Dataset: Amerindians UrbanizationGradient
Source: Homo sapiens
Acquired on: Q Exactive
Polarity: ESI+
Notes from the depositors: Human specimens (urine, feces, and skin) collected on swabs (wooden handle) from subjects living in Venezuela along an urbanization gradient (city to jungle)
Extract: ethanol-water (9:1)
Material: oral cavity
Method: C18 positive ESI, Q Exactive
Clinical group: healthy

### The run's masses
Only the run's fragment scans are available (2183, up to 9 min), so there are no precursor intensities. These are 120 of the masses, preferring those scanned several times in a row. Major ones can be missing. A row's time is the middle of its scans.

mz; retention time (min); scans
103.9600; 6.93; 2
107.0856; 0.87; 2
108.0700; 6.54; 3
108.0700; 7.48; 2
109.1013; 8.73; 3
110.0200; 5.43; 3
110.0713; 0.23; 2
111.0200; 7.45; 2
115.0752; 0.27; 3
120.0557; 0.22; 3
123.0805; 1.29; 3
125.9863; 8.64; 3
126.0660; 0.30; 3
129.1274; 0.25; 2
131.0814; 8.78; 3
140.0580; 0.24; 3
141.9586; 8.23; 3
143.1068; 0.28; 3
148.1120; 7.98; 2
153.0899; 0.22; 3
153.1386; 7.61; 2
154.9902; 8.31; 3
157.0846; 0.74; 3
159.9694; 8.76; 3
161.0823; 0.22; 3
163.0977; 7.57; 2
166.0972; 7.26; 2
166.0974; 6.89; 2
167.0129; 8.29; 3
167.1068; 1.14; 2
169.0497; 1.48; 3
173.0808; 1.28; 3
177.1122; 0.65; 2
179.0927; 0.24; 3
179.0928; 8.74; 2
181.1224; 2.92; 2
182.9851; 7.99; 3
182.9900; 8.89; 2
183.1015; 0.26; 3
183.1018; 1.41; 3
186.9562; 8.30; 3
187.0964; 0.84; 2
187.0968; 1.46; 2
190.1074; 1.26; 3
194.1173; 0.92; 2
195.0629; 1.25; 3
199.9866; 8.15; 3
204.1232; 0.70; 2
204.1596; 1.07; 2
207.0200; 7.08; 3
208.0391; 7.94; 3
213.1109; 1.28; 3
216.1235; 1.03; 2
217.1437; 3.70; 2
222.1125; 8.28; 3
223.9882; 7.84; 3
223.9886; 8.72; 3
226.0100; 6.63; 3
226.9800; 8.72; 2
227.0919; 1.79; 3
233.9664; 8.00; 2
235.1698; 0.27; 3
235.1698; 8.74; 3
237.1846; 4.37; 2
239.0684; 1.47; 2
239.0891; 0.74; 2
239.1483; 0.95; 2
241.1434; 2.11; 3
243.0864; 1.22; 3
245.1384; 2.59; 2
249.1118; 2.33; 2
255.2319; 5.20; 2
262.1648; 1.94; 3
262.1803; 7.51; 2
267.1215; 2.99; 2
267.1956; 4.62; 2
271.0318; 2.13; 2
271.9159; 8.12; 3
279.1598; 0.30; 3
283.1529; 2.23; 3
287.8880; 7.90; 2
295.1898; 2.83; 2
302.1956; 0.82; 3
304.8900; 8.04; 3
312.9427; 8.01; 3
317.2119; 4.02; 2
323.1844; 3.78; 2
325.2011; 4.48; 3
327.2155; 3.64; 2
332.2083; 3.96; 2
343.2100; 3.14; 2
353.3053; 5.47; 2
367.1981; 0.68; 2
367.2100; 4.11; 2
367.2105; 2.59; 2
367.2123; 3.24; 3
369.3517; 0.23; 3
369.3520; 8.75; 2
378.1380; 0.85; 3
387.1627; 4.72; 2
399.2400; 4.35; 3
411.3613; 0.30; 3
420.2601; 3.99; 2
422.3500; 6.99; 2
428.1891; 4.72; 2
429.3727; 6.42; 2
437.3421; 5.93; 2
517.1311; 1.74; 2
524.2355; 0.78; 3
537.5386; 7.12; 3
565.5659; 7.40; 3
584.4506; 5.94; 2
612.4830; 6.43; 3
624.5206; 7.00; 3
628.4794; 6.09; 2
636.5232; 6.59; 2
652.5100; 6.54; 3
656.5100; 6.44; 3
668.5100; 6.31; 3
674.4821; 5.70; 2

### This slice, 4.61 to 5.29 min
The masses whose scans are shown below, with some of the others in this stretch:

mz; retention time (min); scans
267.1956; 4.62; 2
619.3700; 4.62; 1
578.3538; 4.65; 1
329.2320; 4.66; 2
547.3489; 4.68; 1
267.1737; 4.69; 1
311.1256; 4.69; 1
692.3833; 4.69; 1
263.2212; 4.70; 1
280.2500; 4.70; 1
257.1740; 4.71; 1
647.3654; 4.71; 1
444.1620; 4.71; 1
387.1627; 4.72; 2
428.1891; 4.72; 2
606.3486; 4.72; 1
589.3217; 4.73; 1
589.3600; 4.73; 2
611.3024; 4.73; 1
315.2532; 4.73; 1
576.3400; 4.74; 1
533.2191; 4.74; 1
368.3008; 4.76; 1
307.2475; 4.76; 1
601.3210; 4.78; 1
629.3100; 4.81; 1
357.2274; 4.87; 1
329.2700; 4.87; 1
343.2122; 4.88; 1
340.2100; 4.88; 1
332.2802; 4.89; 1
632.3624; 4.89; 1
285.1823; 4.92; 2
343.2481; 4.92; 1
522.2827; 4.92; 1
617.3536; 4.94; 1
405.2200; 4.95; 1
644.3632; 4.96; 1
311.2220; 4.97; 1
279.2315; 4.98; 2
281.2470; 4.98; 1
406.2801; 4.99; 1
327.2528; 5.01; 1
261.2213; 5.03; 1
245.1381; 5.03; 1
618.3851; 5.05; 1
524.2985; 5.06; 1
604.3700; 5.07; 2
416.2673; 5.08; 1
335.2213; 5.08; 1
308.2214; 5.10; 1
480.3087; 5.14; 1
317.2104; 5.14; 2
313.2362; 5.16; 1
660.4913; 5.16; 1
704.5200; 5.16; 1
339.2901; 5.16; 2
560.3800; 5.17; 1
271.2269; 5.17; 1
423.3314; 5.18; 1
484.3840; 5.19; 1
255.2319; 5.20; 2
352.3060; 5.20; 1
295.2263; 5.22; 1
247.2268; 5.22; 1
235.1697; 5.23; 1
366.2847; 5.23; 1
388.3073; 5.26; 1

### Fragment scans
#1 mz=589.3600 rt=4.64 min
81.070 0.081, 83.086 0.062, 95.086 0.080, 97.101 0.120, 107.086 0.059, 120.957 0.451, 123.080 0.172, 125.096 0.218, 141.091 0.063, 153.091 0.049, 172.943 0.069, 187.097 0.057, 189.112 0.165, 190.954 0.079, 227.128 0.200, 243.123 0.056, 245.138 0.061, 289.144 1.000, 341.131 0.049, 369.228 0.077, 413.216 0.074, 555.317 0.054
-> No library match. No formula scored well. Low-mass fragments fit 107.086 C8H11+, 97.101 C7H13+, 95.086 C7H11+, 83.086 C6H11+, 81.070 C6H9+.

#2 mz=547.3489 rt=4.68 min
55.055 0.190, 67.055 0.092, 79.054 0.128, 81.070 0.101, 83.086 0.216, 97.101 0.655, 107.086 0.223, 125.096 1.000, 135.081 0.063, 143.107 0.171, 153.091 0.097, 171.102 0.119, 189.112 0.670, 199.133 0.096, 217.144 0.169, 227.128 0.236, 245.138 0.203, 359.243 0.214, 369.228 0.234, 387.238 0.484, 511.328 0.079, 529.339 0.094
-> Likely formula C28H50O10 ([M+H]+, ion C28H51O10+). (p = 0.84).
Annotated peaks:
  m/z 55.055 C4H7+
  m/z 67.055 C5H7+
  m/z 79.054 C6H7+
  m/z 81.070 C6H9+
  m/z 83.086 C6H11+
  m/z 97.101 C7H13+
  m/z 107.086 C8H11+
  m/z 135.081 C9H11O+
  m/z 143.107 C8H15O2+
  m/z 153.091 C9H13O2+
  m/z 171.102 C9H15O3+
  m/z 189.112 C9H17O4+
  m/z 199.133 C11H19O3+
  m/z 217.144 C11H21O4+
  m/z 227.128 C12H19O4+
  m/z 245.138 C12H21O5+
  m/z 359.243 C19H35O6+
  m/z 369.228 C20H33O6+
  m/z 387.238 C20H35O7+
  m/z 511.328 C28H47O8+
  m/z 529.339 C28H49O9+

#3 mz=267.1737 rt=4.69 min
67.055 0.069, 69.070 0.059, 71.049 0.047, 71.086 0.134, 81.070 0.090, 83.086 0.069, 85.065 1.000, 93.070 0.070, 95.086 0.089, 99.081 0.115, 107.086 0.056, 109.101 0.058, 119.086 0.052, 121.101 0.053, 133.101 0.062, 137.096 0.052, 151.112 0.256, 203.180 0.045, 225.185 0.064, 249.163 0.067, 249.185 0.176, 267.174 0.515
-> Tentative composition C19H23O+. (p = 0.75).
Annotated peaks:
  m/z 67.055 C5H7+
  m/z 69.070 C5H9+
  m/z 71.049 C4H7O+
  m/z 71.086 C5H11+
  m/z 81.070 C6H9+
  m/z 83.086 C6H11+
  m/z 85.065 C5H9O+
  m/z 93.070 C7H9+
  m/z 95.086 C7H11+
  m/z 99.081 C6H11O+
  m/z 107.086 C8H11+
  m/z 109.101 C8H13+
  m/z 119.086 C9H11+
  m/z 137.096 C9H13O+
  m/z 151.112 C10H15O+
  m/z 249.163 C19H21+
  m/z 267.174 C19H23O+ (precursor)

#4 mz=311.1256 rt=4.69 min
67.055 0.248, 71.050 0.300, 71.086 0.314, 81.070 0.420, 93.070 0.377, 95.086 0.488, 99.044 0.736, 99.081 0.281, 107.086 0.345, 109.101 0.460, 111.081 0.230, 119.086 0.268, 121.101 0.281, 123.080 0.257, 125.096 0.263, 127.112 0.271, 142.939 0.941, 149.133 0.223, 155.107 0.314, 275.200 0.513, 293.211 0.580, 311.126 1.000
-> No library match. No formula scored well. Low-mass fragments fit 149.133 C11H17+, 119.086 C9H11+, 109.101 C8H13+, 107.086 C8H11+, 95.086 C7H11+, 93.070 C7H9+, 81.070 C6H9+, 71.086 C5H11+, 71.050 C4H7O+, 67.055 C5H7+.

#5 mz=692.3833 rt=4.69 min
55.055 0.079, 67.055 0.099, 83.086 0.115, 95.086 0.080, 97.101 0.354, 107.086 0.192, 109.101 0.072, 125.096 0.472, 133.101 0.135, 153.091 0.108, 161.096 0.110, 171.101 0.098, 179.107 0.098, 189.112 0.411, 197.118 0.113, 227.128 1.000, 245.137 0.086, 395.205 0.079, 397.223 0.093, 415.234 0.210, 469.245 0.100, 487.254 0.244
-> Likely formula C33H54O14 ([M+NH4]+, ion C33H58NO14+). This scan alone may not settle the call. (p = 0.75).
Annotated peaks:
  m/z 55.055 C4H7+
  m/z 67.055 C5H7+
  m/z 83.086 C6H11+
  m/z 95.086 C7H11+
  m/z 97.101 C7H13+
  m/z 107.086 C8H11+
  m/z 109.101 C8H13+
  m/z 153.091 C9H13O2+
  m/z 161.096 C11H13O+
  m/z 171.101 C9H15O3+
  m/z 179.107 C11H15O2+
  m/z 189.112 C9H17O4+
  m/z 197.118 C11H17O3+
  m/z 227.128 C12H19O4+
  m/z 245.137 C12H21O5+
  m/z 395.205 C21H31O7+
  m/z 397.223 C21H33O7+
  m/z 415.234 C21H35O8+
  m/z 469.245 C24H37O9+
  m/z 487.254 C24H39O10+

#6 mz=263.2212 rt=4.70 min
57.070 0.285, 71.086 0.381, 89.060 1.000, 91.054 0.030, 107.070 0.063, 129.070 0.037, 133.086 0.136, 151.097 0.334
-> [M+H]+ of C14H30O4, probably 2-[2-(2-octoxyethoxy)ethoxy]ethanol, CCCCCCCCOCCOCCOCCO. (p = 0.71). Class: Organooxygen compounds.
Annotated peaks:
  m/z 57.070 C4H9+ from *CCCC
  m/z 71.086 C5H11+ from *CCCCC
  m/z 107.070 C4H11O3+ from *OCCOCCO
  m/z 151.097 C6H15O4+ from *OCCOCCOCCO
Possible structures for C14H30O4 [M+H]+ (probability):
  2-[2-(2-octoxyethoxy)ethoxy]ethanol, CCCCCCCCOCCOCCOCCO: 0.71
  2-[2-[2-(2-ethylhexoxy)ethoxy]ethoxy]ethanol, CCCCC(CC)COCCOCCOCCO: 0.04
  none of these: 0.25

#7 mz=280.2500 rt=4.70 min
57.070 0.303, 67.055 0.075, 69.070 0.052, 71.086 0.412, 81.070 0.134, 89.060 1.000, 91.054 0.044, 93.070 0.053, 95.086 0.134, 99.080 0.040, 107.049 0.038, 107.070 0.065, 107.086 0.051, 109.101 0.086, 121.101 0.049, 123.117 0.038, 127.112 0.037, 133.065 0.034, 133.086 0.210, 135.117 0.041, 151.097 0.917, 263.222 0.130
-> [M+NH4]+ of C14H30O4; best candidate, uncertain: 2-[2-(2-octoxyethoxy)ethoxy]ethanol, CCCCCCCCOCCOCCOCCO. (p = 0.58). Class: Organooxygen compounds.
Annotated peaks:
  m/z 57.070 C4H9+
  m/z 67.055 C5H7+
  m/z 69.070 C5H9+
  m/z 71.086 C5H11+
  m/z 81.070 C6H9+
  m/z 91.054 C7H7+
  m/z 93.070 C7H9+
  m/z 95.086 C7H11+
  m/z 99.080 C6H11O+
  m/z 107.070 C4H11O3+
  m/z 107.086 C8H11+
  m/z 109.101 C8H13+
  m/z 135.117 C10H15+
  m/z 151.097 C6H15O4+
  m/z 263.222 C14H31O4+
Possible structures for C14H30O4 [M+NH4]+ (probability):
  2-[2-(2-octoxyethoxy)ethoxy]ethanol, CCCCCCCCOCCOCCOCCO: 0.58
  2-[2-[2-(2-ethylhexoxy)ethoxy]ethoxy]ethanol, CCCCC(CC)COCCOCCOCCO: 0.04
  none of these: 0.38

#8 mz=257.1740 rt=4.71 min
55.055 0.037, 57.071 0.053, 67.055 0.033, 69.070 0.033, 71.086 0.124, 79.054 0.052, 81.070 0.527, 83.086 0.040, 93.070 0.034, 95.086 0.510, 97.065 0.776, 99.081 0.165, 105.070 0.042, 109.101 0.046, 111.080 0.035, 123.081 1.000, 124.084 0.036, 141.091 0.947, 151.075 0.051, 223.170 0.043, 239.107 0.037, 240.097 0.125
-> Likely formula C14H24O4 ([M+H]+, ion C14H25O4+). (p = 0.82).
Annotated peaks:
  m/z 57.071 C4H9+
  m/z 71.086 C5H11+
  m/z 79.054 C6H7+
  m/z 81.070 C6H9+
  m/z 83.086 C6H11+
  m/z 95.086 C7H11+
  m/z 97.065 C6H9O+
  m/z 99.081 C6H11O+
  m/z 105.070 C8H9+
  m/z 109.101 C8H13+
  m/z 141.091 C8H13O2+

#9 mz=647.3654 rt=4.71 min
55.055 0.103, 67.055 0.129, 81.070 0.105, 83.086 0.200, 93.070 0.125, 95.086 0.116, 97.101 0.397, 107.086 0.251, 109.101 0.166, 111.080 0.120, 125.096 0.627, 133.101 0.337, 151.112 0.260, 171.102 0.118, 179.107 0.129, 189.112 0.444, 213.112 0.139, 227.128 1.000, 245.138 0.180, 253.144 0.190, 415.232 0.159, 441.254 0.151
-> Tentative composition C32H55O13+. (p = 0.59).
Annotated peaks:
  m/z 55.055 C4H7+
  m/z 67.055 C5H7+
  m/z 81.070 C6H9+
  m/z 83.086 C6H11+
  m/z 93.070 C7H9+
  m/z 95.086 C7H11+
  m/z 97.101 C7H13+
  m/z 107.086 C8H11+
  m/z 109.101 C8H13+
  m/z 111.080 C7H11O+
  m/z 151.112 C10H15O+
  m/z 171.102 C9H15O3+
  m/z 179.107 C11H15O2+
  m/z 189.112 C9H17O4+
  m/z 213.112 C11H17O4+
  m/z 227.128 C12H19O4+
  m/z 245.138 C12H21O5+
  m/z 253.144 C14H21O4+
  m/z 415.232 C21H35O8+

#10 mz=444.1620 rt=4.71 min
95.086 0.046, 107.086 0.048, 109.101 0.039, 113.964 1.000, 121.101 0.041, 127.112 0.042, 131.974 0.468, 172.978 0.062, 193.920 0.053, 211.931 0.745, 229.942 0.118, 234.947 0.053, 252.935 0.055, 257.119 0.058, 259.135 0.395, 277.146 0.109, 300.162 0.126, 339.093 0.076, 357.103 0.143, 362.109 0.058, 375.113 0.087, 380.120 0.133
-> Reads as iron adduct ion (FeC18H34N3O4S+). (p = 0.55)

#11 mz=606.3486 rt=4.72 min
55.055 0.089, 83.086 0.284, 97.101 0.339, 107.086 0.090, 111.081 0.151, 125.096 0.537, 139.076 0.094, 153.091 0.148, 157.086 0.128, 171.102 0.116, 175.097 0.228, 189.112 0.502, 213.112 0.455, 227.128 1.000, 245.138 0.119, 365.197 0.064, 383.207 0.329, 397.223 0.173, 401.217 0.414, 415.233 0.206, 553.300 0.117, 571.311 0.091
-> Tentative composition C29H52NO12+.
Annotated peaks:
  m/z 55.055 C4H7+
  m/z 83.086 C6H11+
  m/z 97.101 C7H13+
  m/z 107.086 C8H11+
  m/z 111.081 C7H11O+
  m/z 139.076 C8H11O2+
  m/z 153.091 C9H13O2+
  m/z 157.086 C8H13O3+
  m/z 171.102 C9H15O3+
  m/z 175.097 C8H15O4+
  m/z 189.112 C9H17O4+
  m/z 213.112 C11H17O4+
  m/z 227.128 C12H19O4+
  m/z 245.138 C12H21O5+
  m/z 383.207 C20H31O7+
  m/z 397.223 C21H33O7+
  m/z 401.217 C20H33O8+
  m/z 415.233 C21H35O8+
  m/z 553.300 C29H45O10+
  m/z 571.311 C29H47O11+

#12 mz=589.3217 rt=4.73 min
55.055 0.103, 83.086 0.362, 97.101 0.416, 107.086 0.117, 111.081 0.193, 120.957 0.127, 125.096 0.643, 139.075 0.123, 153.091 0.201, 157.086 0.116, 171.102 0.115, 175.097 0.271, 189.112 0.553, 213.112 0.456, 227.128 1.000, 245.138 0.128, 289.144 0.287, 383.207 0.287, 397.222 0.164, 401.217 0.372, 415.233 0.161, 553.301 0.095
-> Tentative composition C29H49O12+.
Annotated peaks:
  m/z 55.055 C4H7+
  m/z 83.086 C6H11+
  m/z 97.101 C7H13+
  m/z 107.086 C8H11+
  m/z 111.081 C7H11O+
  m/z 139.075 C8H11O2+
  m/z 153.091 C9H13O2+
  m/z 157.086 C8H13O3+
  m/z 171.102 C9H15O3+
  m/z 175.097 C8H15O4+
  m/z 189.112 C9H17O4+
  m/z 213.112 C11H17O4+
  m/z 227.128 C12H19O4+
  m/z 245.138 C12H21O5+
  m/z 289.144 C17H21O4+
  m/z 383.207 C20H31O7+
  m/z 397.222 C21H33O7+
  m/z 401.217 C20H33O8+
  m/z 415.233 C21H35O8+
  m/z 553.301 C29H45O10+

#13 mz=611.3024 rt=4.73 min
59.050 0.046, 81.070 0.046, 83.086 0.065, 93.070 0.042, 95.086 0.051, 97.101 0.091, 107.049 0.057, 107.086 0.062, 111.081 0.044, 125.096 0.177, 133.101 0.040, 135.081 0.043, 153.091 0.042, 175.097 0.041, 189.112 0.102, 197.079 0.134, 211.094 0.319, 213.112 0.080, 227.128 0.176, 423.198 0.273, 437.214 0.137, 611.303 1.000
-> Tentative composition C29H48NaO12+.
Annotated peaks:
  m/z 59.050 C3H7O+
  m/z 81.070 C6H9+
  m/z 83.086 C6H11+
  m/z 93.070 C7H9+
  m/z 95.086 C7H11+
  m/z 97.101 C7H13+
  m/z 107.049 C7H7O+
  m/z 107.086 C8H11+
  m/z 111.081 C7H11O+
  m/z 135.081 C9H11O+
  m/z 153.091 C9H13O2+
  m/z 175.097 C8H15O4+
  m/z 189.112 C9H17O4+
  m/z 197.079 C8H14NaO4+
  m/z 211.094 C9H16NaO4+
  m/z 213.112 C11H17O4+
  m/z 227.128 C12H19O4+
  m/z 423.198 C20H32NaO8+
  m/z 437.214 C21H34NaO8+
  m/z 611.303 C29H48NaO12+ (precursor)

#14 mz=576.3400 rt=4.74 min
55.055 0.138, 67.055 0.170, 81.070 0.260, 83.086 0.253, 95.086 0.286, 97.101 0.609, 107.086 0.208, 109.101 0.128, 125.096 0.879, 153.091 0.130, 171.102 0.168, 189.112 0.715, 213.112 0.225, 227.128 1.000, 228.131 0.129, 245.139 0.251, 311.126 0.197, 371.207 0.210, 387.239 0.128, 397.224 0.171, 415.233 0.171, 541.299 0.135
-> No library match. Candidate ion formulas, none certain: C28H50NO11+, score 0.31. Low-mass fragments fit 109.101 C8H13+, 107.086 C8H11+, 97.101 C7H13+, 95.086 C7H11+, 83.086 C6H11+, 81.070 C6H9+, 67.055 C5H7+, 55.055 C4H7+.

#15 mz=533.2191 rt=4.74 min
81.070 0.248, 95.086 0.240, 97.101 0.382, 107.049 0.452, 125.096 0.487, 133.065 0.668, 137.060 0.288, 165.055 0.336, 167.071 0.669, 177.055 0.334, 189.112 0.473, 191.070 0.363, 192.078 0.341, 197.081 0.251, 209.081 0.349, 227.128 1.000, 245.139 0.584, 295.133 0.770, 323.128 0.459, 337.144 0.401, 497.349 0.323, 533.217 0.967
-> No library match. Candidate ion formulas, none certain: C31H33O8+, score 0.11. Low-mass fragments fit 97.101 C7H13+, 95.086 C7H11+, 81.070 C6H9+.

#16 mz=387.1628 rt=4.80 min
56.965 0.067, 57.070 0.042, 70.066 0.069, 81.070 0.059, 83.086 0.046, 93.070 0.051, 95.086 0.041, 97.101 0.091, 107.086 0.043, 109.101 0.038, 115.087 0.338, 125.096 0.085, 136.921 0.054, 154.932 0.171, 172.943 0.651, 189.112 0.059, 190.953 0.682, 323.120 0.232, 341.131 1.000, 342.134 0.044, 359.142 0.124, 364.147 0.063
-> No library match. No formula scored well. Low-mass fragments fit 115.087 C5H11N2O+, 97.101 C7H13+, 93.070 C7H9+, 81.070 C6H9+, 70.066 C4H8N+.

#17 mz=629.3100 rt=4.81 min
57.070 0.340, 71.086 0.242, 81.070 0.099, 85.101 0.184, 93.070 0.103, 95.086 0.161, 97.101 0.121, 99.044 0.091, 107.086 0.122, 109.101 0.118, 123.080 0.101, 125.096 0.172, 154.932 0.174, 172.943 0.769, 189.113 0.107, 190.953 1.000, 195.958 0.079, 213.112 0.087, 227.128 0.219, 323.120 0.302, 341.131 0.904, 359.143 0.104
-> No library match. No formula scored well. Low-mass fragments fit 109.101 C8H13+, 107.086 C8H11+, 97.101 C7H13+, 95.086 C7H11+, 93.070 C7H9+, 85.101 C6H13+, 81.070 C6H9+, 71.086 C5H11+, 57.070 C4H9+.

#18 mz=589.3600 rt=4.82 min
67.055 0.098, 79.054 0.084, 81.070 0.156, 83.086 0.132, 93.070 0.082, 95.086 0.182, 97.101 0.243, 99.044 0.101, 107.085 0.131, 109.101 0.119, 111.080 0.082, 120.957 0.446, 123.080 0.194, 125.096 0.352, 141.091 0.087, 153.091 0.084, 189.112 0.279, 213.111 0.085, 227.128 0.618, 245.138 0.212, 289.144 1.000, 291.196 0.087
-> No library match. No formula scored well. Low-mass fragments fit 109.101 C8H13+, 107.085 C8H11+, 97.101 C7H13+, 95.086 C7H11+, 93.070 C7H9+, 83.086 C6H11+, 81.070 C6H9+, 79.054 C6H7+, 67.055 C5H7+.

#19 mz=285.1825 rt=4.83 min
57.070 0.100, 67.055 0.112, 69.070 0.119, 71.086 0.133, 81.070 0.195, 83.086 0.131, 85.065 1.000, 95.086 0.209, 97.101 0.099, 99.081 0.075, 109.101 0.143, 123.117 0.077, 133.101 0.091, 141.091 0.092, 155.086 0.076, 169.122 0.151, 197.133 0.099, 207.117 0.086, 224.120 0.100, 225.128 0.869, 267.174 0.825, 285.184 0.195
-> Tentative composition C19H25O2+. (p = 0.79).
Annotated peaks:
  m/z 57.070 C4H9+
  m/z 67.055 C5H7+
  m/z 69.070 C5H9+
  m/z 71.086 C5H11+
  m/z 81.070 C6H9+
  m/z 83.086 C6H11+
  m/z 85.065 C5H9O+
  m/z 95.086 C7H11+
  m/z 97.101 C7H13+
  m/z 99.081 C6H11O+
  m/z 109.101 C8H13+
  m/z 123.117 C9H15+
  m/z 141.091 C8H13O2+
  m/z 155.086 C12H11+
  m/z 169.122 C10H17O2+
  m/z 197.133 C15H17+
  m/z 207.117 C16H15+
  m/z 225.128 C16H17O+
  m/z 267.174 C19H23O+
  m/z 285.184 C19H25O2+ (precursor)

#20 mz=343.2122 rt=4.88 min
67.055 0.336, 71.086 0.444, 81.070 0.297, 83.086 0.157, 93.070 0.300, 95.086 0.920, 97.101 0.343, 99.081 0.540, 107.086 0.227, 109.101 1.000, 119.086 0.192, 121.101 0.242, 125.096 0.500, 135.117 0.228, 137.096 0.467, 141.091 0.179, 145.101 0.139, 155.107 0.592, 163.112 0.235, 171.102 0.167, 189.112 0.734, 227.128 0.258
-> Likely formula C18H30O6 ([M+H]+, ion C18H31O6+). (p = 0.87).
Annotated peaks:
  m/z 67.055 C5H7+
  m/z 71.086 C5H11+
  m/z 81.070 C6H9+
  m/z 83.086 C6H11+
  m/z 93.070 C7H9+
  m/z 95.086 C7H11+
  m/z 97.101 C7H13+
  m/z 99.081 C6H11O+
  m/z 107.086 C8H11+
  m/z 109.101 C8H13+
  m/z 119.086 C9H11+
  m/z 135.117 C10H15+
  m/z 137.096 C9H13O+
  m/z 141.091 C8H13O2+
  m/z 145.101 C11H13+
  m/z 155.107 C9H15O2+
  m/z 163.112 C11H15O+
  m/z 171.102 C9H15O3+
  m/z 189.112 C9H17O4+
  m/z 227.128 C12H19O4+

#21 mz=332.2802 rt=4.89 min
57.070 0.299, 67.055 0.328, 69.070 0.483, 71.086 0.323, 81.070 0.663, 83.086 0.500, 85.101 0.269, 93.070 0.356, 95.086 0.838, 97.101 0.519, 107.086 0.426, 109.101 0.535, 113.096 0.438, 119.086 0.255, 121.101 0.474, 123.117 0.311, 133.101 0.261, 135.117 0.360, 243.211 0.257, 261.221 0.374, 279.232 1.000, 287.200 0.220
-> Likely formula C18H34O4 ([M+NH4]+, ion C18H38NO4+). (p = 0.94).
Annotated peaks:
  m/z 57.070 C4H9+
  m/z 67.055 C5H7+
  m/z 69.070 C5H9+
  m/z 71.086 C5H11+
  m/z 81.070 C6H9+
  m/z 83.086 C6H11+
  m/z 85.101 C6H13+
  m/z 93.070 C7H9+
  m/z 95.086 C7H11+
  m/z 97.101 C7H13+
  m/z 107.086 C8H11+
  m/z 109.101 C8H13+
  m/z 113.096 C7H13O+
  m/z 119.086 C9H11+
  m/z 123.117 C9H15+
  m/z 135.117 C10H15+
  m/z 243.211 C18H27+
  m/z 261.221 C18H29O+
  m/z 279.232 C18H31O2+

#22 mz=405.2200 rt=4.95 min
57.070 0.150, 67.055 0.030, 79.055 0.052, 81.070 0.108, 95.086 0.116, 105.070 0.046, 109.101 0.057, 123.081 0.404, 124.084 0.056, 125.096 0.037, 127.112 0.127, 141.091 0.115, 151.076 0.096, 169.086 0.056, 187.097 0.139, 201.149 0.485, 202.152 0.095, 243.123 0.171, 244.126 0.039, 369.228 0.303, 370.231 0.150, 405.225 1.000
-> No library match. No formula scored well. Low-mass fragments fit 109.101 C8H13+, 105.070 C8H9+, 95.086 C7H11+, 81.070 C6H9+, 79.055 C6H7+, 67.055 C5H7+, 57.070 C4H9+.

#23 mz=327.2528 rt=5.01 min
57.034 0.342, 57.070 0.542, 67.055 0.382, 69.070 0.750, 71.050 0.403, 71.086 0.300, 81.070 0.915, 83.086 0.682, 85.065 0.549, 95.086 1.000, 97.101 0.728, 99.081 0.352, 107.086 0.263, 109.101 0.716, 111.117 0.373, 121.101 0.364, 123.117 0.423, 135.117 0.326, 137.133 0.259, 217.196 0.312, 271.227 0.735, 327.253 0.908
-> Level 3: related to MG 18:1, with -C2H6 (-30.0470 Da). So [M+H]+ of C19H34O4. Treat the relationship as a lead only.
Annotated peaks:
  m/z 57.034 C3H5O+
  m/z 57.070 C4H9+
  m/z 67.055 C5H7+
  m/z 69.070 C5H9+
  m/z 71.050 C4H7O+
  m/z 71.086 C5H11+
  m/z 81.070 C6H9+
  m/z 83.086 C6H11+
  m/z 85.065 C5H9O+
  m/z 95.086 C7H11+
  m/z 97.101 C7H13+
  m/z 99.081 C6H11O+
  m/z 107.086 C8H11+
  m/z 109.101 C8H13+
  m/z 111.117 C8H15+
  m/z 123.117 C9H15+
  m/z 135.117 C10H15+
  m/z 137.133 C10H17+
  m/z 217.196 C16H25+
  m/z 327.253 C19H35O4+ (precursor)

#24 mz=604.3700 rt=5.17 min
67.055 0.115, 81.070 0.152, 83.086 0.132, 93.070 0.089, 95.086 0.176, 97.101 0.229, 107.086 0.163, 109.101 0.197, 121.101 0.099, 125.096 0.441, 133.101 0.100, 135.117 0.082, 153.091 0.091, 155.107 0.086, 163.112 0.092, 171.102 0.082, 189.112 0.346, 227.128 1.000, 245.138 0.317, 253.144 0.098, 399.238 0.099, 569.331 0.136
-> Tentative composition C30H54NO11+.
Annotated peaks:
  m/z 67.055 C5H7+
  m/z 81.070 C6H9+
  m/z 83.086 C6H11+
  m/z 93.070 C7H9+
  m/z 95.086 C7H11+
  m/z 97.101 C7H13+
  m/z 107.086 C8H11+
  m/z 109.101 C8H13+
  m/z 135.117 C10H15+
  m/z 153.091 C9H13O2+
  m/z 155.107 C9H15O2+
  m/z 163.112 C11H15O+
  m/z 171.102 C9H15O3+
  m/z 189.112 C9H17O4+
  m/z 227.128 C12H19O4+
  m/z 245.138 C12H21O5+
  m/z 253.144 C14H21O4+
  m/z 399.238 C21H35O7+
  m/z 569.331 C30H49O10+

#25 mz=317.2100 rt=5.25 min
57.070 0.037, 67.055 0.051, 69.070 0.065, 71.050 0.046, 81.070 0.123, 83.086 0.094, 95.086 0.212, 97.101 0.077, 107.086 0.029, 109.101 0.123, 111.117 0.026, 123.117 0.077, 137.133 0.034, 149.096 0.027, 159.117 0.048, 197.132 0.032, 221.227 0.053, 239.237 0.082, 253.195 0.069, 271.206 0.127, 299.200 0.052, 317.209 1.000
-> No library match. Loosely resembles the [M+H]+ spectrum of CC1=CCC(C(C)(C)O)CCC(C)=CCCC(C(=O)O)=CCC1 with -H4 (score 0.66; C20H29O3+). Candidate ion formulas, none certain: C20H29O3+, score 0.89. Assuming C20H29O3+: peaks explained: 299.200 C20H27O2+, 271.206 C19H27O+, 253.195 C19H25+, 197.132 C15H17+, 159.117 C12H15+, 149.096 C10H13O+, 137.133 C10H17+, 123.117 C9H15+, 111.117 C8H15+, 109.101 C8H13+, 107.086 C8H11+, 97.101 C7H13+, 95.086 C7H11+, 83.086 C6H11+, 81.070 C6H9+, 71.050 C4H7O+, 69.070 C5H9+, 67.055 C5H7+, 57.070 C4H9+. Precursor loses H2O to 299.200, CH2O2 to 271.206, CH2O2 + H2O to 253.195.

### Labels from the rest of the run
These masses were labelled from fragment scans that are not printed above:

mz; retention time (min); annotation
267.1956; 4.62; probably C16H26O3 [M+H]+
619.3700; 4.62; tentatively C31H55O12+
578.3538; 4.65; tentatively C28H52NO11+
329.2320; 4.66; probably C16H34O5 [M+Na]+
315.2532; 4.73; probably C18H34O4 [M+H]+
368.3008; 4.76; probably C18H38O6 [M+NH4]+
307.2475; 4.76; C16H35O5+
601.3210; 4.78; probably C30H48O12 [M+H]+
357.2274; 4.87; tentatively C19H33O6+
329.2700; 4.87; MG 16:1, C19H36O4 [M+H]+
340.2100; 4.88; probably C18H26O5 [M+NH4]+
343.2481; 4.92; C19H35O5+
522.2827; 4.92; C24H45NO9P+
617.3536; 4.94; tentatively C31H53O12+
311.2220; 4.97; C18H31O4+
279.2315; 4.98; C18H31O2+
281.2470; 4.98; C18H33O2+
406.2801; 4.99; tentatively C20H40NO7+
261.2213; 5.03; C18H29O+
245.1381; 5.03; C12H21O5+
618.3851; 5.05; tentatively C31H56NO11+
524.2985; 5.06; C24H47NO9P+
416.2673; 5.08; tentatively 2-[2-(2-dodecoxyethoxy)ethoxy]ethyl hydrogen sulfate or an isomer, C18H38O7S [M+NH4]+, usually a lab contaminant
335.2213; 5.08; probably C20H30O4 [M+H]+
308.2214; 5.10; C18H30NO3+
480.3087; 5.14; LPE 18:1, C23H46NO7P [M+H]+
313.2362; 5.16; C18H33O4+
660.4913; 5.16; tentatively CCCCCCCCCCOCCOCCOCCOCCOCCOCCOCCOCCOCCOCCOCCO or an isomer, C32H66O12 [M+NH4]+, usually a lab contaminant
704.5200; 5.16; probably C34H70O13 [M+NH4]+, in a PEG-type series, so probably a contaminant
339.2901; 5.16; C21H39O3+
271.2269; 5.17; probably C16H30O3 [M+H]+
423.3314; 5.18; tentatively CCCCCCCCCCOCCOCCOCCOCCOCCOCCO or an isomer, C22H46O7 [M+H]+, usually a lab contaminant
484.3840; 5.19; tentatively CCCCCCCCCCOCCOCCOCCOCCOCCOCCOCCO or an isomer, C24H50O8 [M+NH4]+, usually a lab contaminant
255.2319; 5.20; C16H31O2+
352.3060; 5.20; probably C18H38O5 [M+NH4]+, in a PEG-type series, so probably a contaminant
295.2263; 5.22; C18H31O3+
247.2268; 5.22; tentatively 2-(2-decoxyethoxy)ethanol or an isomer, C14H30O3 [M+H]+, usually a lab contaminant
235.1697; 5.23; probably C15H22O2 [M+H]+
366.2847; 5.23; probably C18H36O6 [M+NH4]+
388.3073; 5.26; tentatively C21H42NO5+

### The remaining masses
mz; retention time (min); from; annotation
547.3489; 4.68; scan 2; probably C28H50O10 [M+H]+
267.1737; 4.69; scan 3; tentatively C19H23O+
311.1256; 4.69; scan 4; unlabelled
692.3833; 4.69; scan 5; probably C33H54O14 [M+NH4]+
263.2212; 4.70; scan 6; likely 2-[2-(2-octoxyethoxy)ethoxy]ethanol, C14H30O4 [M+H]+, usually a lab contaminant
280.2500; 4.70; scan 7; tentatively 2-[2-(2-octoxyethoxy)ethoxy]ethanol, C14H30O4 [M+NH4]+, usually a lab contaminant
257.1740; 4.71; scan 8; probably C14H24O4 [M+H]+
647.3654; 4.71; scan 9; tentatively C32H55O13+
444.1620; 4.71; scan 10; probably an iron adduct ion
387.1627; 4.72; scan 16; unlabelled
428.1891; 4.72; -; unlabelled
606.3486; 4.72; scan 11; tentatively C29H52NO12+
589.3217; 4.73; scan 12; tentatively C29H49O12+
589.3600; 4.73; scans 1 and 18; unlabelled
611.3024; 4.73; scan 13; tentatively C29H48NaO12+
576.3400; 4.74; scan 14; unlabelled
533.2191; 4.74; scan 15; unlabelled
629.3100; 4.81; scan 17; unlabelled
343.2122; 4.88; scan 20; probably C18H30O6 [M+H]+
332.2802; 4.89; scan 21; probably C18H34O4 [M+NH4]+
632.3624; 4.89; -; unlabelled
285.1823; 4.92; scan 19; tentatively C19H25O2+
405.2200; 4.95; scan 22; unlabelled
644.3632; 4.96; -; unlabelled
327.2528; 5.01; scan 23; probably C19H34O4 [M+H]+
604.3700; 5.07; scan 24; tentatively C30H54NO11+
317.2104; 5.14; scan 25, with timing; probably [M+H-H2O]+ of the molecule that gives 335.2213 (C20H30O4)
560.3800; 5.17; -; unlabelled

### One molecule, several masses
- At 5.08 min, 2 masses probably come from one molecule, C20H30O4: 335.2213 [M+H]+ and 317.2104 [M+H-H2O]+.